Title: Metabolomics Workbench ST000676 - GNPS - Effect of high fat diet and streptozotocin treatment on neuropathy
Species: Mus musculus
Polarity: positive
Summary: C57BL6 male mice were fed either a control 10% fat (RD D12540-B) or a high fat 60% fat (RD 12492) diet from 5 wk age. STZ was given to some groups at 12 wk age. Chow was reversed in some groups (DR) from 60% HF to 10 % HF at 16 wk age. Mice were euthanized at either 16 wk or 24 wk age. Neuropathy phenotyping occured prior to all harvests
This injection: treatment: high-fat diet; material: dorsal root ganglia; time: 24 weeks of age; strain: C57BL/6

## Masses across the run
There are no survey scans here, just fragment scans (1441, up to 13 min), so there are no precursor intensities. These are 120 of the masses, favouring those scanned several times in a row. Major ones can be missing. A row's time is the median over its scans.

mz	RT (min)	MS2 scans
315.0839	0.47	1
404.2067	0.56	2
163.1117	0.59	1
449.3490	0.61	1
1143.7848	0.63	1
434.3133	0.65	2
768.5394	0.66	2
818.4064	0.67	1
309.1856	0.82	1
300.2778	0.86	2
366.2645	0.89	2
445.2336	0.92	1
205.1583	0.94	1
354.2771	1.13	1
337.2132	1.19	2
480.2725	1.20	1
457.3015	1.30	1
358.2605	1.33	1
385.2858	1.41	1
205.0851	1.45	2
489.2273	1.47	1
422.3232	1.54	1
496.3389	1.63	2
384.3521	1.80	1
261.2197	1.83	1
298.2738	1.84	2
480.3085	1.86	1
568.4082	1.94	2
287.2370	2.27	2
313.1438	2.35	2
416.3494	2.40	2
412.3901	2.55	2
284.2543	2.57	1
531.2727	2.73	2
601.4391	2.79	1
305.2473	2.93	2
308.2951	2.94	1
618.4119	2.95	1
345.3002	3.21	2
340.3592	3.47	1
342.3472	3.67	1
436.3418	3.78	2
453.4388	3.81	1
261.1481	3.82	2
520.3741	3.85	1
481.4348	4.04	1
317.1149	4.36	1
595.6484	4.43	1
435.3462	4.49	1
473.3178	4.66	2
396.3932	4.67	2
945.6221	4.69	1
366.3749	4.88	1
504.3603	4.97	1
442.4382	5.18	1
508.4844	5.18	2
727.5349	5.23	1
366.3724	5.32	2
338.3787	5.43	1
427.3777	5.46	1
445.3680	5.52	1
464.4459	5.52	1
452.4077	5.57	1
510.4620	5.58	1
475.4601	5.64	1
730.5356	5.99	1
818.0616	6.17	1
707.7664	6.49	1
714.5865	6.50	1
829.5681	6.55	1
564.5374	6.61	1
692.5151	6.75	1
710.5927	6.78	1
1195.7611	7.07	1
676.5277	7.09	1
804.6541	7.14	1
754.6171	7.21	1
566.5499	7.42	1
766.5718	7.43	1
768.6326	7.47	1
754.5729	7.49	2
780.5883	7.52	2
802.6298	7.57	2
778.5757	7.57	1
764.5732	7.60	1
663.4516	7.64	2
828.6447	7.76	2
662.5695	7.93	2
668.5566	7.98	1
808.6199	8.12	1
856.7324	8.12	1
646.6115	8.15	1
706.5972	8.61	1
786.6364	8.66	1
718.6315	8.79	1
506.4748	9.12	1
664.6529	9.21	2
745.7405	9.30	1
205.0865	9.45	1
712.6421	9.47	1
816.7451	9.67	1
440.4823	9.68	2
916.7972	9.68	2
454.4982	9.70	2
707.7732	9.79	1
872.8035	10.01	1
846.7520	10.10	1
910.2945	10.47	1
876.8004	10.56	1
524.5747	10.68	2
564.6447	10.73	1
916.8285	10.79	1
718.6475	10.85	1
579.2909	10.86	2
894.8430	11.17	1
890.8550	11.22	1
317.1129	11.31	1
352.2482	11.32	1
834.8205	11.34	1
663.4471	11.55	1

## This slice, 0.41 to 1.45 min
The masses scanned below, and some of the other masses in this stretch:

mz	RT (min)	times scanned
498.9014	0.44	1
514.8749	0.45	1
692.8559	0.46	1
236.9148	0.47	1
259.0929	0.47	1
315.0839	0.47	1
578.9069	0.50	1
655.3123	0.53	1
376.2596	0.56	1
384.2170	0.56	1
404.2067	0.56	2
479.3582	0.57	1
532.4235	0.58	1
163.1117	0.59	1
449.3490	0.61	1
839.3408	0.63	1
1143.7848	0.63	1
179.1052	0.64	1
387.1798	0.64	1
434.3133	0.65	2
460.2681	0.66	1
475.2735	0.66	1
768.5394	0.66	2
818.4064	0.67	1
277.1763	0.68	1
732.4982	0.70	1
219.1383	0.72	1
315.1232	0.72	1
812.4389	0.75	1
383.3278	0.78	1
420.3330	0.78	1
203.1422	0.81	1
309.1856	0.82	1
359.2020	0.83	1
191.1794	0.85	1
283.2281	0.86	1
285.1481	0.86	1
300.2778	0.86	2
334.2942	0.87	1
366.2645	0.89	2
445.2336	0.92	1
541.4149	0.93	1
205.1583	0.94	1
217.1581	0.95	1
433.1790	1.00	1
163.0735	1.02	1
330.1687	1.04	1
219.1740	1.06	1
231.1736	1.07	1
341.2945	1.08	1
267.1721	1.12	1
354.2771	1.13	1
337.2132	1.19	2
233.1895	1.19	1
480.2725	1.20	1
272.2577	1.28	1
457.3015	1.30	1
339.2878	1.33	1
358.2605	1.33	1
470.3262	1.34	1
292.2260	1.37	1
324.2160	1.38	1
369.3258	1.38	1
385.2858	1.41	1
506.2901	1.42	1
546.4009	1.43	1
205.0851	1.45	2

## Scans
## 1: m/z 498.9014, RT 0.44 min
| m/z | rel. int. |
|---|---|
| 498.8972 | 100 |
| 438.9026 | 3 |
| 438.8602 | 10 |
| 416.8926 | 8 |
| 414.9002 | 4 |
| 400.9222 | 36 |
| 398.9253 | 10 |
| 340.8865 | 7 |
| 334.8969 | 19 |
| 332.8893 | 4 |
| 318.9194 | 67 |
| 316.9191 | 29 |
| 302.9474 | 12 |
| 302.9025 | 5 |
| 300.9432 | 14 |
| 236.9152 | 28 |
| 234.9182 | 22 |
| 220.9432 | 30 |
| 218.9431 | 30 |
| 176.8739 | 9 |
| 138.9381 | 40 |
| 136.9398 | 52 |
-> Reads as salt cluster ion.

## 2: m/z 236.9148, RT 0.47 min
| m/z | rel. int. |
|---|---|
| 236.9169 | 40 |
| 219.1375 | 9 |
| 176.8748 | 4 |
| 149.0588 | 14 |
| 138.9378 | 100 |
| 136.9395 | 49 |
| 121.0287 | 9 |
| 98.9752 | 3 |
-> Reads as inorganic or metal-containing ion. A better scan would help confirm this.

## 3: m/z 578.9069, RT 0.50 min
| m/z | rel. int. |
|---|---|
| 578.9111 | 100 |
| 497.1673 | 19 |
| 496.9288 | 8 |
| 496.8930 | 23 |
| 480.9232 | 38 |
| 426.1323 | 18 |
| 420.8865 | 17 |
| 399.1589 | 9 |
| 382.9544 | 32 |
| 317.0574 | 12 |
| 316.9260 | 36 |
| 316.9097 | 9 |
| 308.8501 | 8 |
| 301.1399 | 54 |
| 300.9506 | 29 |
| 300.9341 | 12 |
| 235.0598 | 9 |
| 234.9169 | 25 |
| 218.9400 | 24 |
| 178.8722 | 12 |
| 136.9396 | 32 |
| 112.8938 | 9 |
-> Reads as inorganic or metal-containing ion.

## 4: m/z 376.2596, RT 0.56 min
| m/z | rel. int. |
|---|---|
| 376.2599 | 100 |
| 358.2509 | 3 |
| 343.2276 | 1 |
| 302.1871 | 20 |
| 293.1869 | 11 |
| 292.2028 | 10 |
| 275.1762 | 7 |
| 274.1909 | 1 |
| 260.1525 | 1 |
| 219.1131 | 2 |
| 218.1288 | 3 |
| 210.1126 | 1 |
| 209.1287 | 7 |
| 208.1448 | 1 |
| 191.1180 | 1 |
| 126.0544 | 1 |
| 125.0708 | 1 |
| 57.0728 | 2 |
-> [M+H]+ of C21H33N3O3; best candidate, uncertain: CC(C)(C)C(=O)Nc1cc(NC(=O)C(C)(C)C)cc(NC(=O)C(C)(C)C)c1. Class: Benzene and substituted derivatives.
Structure candidates for C21H33N3O3 [M+H]+, most likely first:
- CC(C)(C)C(=O)Nc1cc(NC(=O)C(C)(C)C)cc(NC(=O)C(C)(C)C)c1, p=0.70
- something else, p=0.30

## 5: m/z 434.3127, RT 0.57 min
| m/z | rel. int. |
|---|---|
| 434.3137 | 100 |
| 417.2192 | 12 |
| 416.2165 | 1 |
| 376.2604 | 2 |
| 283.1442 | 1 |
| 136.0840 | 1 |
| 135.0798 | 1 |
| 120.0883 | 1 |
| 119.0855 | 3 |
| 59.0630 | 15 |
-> Ion formula probably C23H40N5O3+. Another ion of the same compound would help confirm this.

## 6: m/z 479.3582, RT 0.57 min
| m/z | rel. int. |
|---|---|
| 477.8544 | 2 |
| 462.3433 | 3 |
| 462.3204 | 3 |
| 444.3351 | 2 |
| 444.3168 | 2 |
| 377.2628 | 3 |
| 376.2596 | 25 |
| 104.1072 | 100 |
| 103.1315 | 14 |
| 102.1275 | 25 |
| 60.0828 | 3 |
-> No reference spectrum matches. No formula scored well. By mass alone: 104.1072 C5H14NO+, 102.1275 C6H16N+.

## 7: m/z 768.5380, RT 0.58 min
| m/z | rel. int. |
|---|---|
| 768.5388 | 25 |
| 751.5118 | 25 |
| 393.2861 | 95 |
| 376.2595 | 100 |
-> [2M+NH4]+ of C21H33N3O3; best candidate, uncertain: CC(C)(C)C(=O)Nc1cc(NC(=O)C(C)(C)C)cc(NC(=O)C(C)(C)C)c1. Class: Benzene and substituted derivatives. Another ion of the same compound would help confirm this.

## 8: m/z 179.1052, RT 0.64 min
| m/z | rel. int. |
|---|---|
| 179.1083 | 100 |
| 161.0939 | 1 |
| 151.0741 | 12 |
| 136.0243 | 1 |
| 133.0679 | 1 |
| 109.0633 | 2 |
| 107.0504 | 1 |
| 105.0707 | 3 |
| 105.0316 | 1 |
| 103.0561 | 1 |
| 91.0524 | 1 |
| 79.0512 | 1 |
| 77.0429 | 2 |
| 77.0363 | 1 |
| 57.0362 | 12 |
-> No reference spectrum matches. No formula scored well. Losses from the precursor: C2H4 to 151.0741. By mass alone: 105.0707 C8H9+.

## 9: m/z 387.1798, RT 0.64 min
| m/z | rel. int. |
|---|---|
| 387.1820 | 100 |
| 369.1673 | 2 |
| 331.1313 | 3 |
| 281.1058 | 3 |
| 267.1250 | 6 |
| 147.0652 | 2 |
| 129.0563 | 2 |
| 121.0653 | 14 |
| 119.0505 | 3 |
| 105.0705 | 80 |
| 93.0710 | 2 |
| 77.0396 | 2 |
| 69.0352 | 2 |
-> Ion C22H27O6+, likely [M+H]+ of C22H26O6; structure open.
Structure candidates for C22H26O6 [M+H]+, most likely first:
- Cc1ccc(C2OC3COC(c4ccc(C)cc4)OC3C(C(O)CO)O2)cc1, p=0.51
- Cc1ccc(C2OCC(C3OC(c4ccc(C)cc4)OC3C(O)CO)O2)cc1, p=0.05
- Cc1ccc(C2OCC(C(O)C(O)C3COC(c4ccc(C)cc4)O3)O2)cc1, p=0.04
- something else, p=0.40

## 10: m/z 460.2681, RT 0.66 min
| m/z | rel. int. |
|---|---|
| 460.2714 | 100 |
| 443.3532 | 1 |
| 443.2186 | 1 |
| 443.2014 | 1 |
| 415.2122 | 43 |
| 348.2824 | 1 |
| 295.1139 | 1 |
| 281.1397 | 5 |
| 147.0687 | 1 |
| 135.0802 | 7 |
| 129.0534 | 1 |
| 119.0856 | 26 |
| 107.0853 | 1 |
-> Ion formula probably C26H38NO6+.

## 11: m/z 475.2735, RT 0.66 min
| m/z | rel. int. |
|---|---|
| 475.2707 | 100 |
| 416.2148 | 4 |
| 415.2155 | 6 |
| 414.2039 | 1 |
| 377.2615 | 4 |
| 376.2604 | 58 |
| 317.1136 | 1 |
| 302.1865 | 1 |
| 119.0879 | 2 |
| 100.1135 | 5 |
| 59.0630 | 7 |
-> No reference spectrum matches. Ranked ion formulas (unconfirmed): C25H39N4O3S+, score 0.15.

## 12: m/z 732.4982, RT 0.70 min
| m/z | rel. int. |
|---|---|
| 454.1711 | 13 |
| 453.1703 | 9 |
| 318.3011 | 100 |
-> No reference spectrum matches. Ranked ion formulas (unconfirmed): C49H66NO4+, score 0.12.

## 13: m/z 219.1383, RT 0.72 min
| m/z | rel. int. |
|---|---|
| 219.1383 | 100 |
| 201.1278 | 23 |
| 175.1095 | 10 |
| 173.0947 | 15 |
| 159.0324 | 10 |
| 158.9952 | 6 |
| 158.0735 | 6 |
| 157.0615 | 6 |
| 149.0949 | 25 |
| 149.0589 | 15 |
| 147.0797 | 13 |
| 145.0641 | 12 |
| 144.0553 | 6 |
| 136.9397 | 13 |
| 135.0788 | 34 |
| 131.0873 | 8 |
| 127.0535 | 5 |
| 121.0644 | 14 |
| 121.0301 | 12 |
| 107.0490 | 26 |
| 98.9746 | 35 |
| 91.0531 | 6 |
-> Ion formula probably C14H19O2+. A better scan would help confirm this.

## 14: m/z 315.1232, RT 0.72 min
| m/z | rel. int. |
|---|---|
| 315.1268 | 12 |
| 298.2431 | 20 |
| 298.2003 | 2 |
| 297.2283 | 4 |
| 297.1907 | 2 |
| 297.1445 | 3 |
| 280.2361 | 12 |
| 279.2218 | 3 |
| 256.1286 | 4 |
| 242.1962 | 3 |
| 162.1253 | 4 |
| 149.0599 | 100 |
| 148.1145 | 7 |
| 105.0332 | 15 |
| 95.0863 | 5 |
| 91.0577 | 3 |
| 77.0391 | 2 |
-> [M+H]+ of C18H18O5; best candidate, uncertain: Diethylene glycol dibenzoate, O=C(OCCOCCOC(=O)c1ccccc1)c1ccccc1. A better scan would help confirm this.
Structure candidates for C18H18O5 [M+H]+, most likely first:
- Diethylene glycol dibenzoate, O=C(OCCOCCOC(=O)c1ccccc1)c1ccccc1, p=0.53
- something else, p=0.47

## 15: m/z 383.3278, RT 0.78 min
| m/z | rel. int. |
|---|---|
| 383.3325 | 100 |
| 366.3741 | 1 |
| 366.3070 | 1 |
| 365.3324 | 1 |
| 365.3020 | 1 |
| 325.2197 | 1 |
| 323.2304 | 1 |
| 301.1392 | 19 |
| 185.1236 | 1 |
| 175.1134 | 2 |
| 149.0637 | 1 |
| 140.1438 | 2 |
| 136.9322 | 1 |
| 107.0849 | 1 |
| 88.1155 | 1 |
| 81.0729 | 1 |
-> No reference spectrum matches. No formula scored well. By mass alone: 140.1438 C9H18N+, 107.0849 C8H11+.

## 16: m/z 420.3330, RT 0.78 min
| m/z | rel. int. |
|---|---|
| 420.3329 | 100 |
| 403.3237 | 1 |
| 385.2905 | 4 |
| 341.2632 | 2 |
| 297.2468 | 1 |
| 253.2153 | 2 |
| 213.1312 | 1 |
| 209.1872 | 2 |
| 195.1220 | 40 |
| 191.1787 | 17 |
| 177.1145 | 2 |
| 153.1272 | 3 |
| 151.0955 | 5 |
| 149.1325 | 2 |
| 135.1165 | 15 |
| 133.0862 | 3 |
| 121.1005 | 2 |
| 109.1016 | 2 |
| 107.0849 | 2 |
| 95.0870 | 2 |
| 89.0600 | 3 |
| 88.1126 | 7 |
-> Ion C22H46NO6+, likely [M+NH4]+ of C22H42O6; structure open.

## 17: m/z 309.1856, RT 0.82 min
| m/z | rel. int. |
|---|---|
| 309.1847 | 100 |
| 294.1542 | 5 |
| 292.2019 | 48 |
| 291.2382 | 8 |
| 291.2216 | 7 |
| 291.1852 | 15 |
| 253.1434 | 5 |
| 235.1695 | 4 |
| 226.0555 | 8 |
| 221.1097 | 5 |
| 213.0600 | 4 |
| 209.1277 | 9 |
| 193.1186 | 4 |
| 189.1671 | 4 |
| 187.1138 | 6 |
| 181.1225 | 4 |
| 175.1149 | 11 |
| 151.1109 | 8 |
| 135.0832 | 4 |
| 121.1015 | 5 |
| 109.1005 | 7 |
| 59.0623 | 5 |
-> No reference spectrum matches. No formula scored well. By mass alone: 121.1015 C9H13+, 109.1005 C8H13+.

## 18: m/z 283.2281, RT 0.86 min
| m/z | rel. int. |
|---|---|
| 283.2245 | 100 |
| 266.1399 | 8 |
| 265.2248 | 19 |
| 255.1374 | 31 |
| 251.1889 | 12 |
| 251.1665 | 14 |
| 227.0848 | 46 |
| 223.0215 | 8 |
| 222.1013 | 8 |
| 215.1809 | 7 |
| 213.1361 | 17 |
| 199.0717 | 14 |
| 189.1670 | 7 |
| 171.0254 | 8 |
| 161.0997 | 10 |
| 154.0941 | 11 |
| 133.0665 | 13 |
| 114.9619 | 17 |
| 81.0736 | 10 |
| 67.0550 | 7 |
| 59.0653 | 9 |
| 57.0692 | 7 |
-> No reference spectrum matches. No formula scored well. By mass alone: 67.0550 C5H7+, 57.0692 C4H9+.

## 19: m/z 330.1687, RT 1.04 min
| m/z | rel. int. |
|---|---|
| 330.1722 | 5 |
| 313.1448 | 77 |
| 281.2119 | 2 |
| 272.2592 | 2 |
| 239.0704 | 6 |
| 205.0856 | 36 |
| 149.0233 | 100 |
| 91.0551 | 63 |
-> Ion formula C19H24NO4+; adduct and structure open. Class: Benzene and substituted derivatives.

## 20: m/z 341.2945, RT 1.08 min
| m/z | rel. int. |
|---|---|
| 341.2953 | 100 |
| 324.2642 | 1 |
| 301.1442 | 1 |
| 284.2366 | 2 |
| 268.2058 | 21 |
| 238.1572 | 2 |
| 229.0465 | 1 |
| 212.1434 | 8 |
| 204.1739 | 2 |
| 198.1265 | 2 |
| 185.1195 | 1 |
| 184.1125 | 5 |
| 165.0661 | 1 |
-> Fragments: 268.2058 C19H26N+, 212.1434 C15H18N+, 184.1125 C13H14N+. Ion C23H37N2+, likely [M+H]+ of C23H36N2; structure open.
Structure candidates for C23H36N2 [M+H]+, most likely first:
- CC1(C)CC=C(c2cc(C3CC(C)(C)NC(C)(C)C3)ccc2N)CC1, p=0.06
- CCCCN=C1C(Nc2c(C(C)C)cccc2C(C)C)=C(C)CC1C, p=0.04
- something else, p=0.90

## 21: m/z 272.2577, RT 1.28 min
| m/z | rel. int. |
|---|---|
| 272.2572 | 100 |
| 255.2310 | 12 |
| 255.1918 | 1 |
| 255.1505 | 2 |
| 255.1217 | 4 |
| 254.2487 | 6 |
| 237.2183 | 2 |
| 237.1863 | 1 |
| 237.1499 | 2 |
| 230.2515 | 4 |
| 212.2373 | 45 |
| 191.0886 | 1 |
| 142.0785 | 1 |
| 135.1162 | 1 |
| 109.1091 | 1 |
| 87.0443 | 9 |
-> Ion C16H34NO2+, likely [M+H]+ of C16H33NO2; structure open.
Structure candidates for C16H33NO2 [M+H]+, most likely first:
- CCCCCCCCCCCCNCCOC(C)=O (in silico), p=0.13
- something else, p=0.87

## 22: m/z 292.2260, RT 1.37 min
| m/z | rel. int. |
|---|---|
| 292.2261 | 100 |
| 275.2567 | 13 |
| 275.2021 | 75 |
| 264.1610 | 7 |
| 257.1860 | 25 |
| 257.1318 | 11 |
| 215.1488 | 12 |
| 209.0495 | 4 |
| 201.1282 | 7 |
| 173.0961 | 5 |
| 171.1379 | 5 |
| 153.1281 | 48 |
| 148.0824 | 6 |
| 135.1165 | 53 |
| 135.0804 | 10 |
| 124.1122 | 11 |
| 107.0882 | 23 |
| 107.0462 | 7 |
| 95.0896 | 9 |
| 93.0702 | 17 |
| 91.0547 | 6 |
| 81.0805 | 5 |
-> Ion formula C18H30NO2+; adduct and structure open.

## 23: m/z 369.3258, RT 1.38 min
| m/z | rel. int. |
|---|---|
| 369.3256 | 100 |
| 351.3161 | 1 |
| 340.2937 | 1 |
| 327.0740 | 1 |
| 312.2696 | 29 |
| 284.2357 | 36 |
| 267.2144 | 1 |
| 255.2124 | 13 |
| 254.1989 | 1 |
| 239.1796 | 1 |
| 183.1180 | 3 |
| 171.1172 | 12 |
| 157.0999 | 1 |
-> Assigned product ions: 312.2696 C22H34N+, 284.2357 C20H30N+, 255.2124 C19H27+, 171.1172 C13H15+. Ion C25H41N2+, likely [M+H]+ of C25H40N2; structure open.

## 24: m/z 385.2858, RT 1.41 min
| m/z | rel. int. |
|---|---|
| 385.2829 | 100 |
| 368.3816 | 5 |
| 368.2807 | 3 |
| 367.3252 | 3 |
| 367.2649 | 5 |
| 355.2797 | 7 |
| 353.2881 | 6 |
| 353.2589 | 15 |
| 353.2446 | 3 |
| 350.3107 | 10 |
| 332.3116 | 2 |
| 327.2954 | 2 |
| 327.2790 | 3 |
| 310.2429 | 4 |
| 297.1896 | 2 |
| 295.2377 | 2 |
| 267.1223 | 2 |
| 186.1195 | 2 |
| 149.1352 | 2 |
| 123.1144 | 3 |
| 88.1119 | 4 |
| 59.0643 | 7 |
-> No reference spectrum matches. No formula scored well. Losses from the precursor: CH4O to 353.2589. By mass alone: 88.1119 C5H14N+.

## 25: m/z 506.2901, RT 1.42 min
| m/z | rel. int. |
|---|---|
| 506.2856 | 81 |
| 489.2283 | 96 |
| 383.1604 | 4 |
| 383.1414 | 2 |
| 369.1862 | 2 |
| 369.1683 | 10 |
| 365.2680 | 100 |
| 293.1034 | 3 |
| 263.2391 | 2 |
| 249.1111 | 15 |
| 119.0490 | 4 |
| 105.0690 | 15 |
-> Peaks explained: 365.2680 C22H37O4+, 249.1111 C14H17O4+, 105.0690 C8H9+. Ion formula probably C24H45NO8P+. Class: Glycerophospholipids.

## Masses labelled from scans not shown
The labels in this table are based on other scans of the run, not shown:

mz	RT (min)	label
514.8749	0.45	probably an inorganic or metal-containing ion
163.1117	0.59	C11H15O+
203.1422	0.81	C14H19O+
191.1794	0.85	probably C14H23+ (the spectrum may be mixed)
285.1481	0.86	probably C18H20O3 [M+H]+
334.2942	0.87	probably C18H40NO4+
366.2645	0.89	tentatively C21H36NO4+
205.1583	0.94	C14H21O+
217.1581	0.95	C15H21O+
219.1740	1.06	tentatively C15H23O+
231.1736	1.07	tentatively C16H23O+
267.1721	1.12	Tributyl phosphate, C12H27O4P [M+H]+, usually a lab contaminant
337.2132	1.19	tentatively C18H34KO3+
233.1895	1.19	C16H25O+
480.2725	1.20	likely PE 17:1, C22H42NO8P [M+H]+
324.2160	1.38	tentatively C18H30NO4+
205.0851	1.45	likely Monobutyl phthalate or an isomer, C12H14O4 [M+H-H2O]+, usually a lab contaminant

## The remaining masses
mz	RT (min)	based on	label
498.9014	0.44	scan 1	probably a salt cluster ion
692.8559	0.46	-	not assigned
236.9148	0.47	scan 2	probably an inorganic or metal-containing ion
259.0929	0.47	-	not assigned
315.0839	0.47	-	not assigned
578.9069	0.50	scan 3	probably an inorganic or metal-containing ion
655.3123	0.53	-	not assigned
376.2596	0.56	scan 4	tentatively CC(C)(C)C(=O)Nc1cc(NC(=O)C(C)(C)C)cc(NC(=O)C(C)(C)C)c1, C21H33N3O3 [M+H]+, usually a lab contaminant
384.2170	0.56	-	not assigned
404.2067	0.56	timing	probably [M+NH4]+ of the molecule that gives 387.1798 (C22H26O6)
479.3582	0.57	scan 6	not assigned
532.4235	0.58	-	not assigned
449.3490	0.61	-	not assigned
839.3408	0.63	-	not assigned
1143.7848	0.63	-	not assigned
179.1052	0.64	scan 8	not assigned
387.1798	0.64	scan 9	probably C22H26O6 [M+H]+
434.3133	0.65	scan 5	tentatively C23H40N5O3+
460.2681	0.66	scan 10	tentatively C26H38NO6+
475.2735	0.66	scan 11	not assigned
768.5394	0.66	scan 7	tentatively CC(C)(C)C(=O)Nc1cc(NC(=O)C(C)(C)C)cc(NC(=O)C(C)(C)C)c1, C21H33N3O3 [2M+NH4]+, usually a lab contaminant
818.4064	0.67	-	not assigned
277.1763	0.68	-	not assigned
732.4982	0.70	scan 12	not assigned
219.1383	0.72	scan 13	tentatively C14H19O2+
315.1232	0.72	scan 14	tentatively Diethylene glycol dibenzoate, C18H18O5 [M+H]+, usually a lab contaminant
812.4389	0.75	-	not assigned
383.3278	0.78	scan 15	not assigned
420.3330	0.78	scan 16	probably C22H42O6 [M+NH4]+
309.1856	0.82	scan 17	not assigned
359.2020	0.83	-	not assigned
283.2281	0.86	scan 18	not assigned
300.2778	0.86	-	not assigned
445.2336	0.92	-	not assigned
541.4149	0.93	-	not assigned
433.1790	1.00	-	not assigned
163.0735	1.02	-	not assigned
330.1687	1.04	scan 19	C19H24NO4+
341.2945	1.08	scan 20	probably C23H36N2 [M+H]+
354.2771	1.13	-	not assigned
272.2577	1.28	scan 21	probably C16H33NO2 [M+H]+
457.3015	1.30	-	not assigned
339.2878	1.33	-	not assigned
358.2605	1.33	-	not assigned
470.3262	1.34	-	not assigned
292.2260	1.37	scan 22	C18H30NO2+
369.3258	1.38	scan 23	probably C25H40N2 [M+H]+
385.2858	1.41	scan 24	not assigned
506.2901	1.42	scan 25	tentatively C24H45NO8P+
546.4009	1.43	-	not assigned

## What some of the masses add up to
- At 0.64 min, 2 masses probably come from one molecule, C22H26O6: 387.1798 [M+H]+ and 404.2067 [M+NH4]+.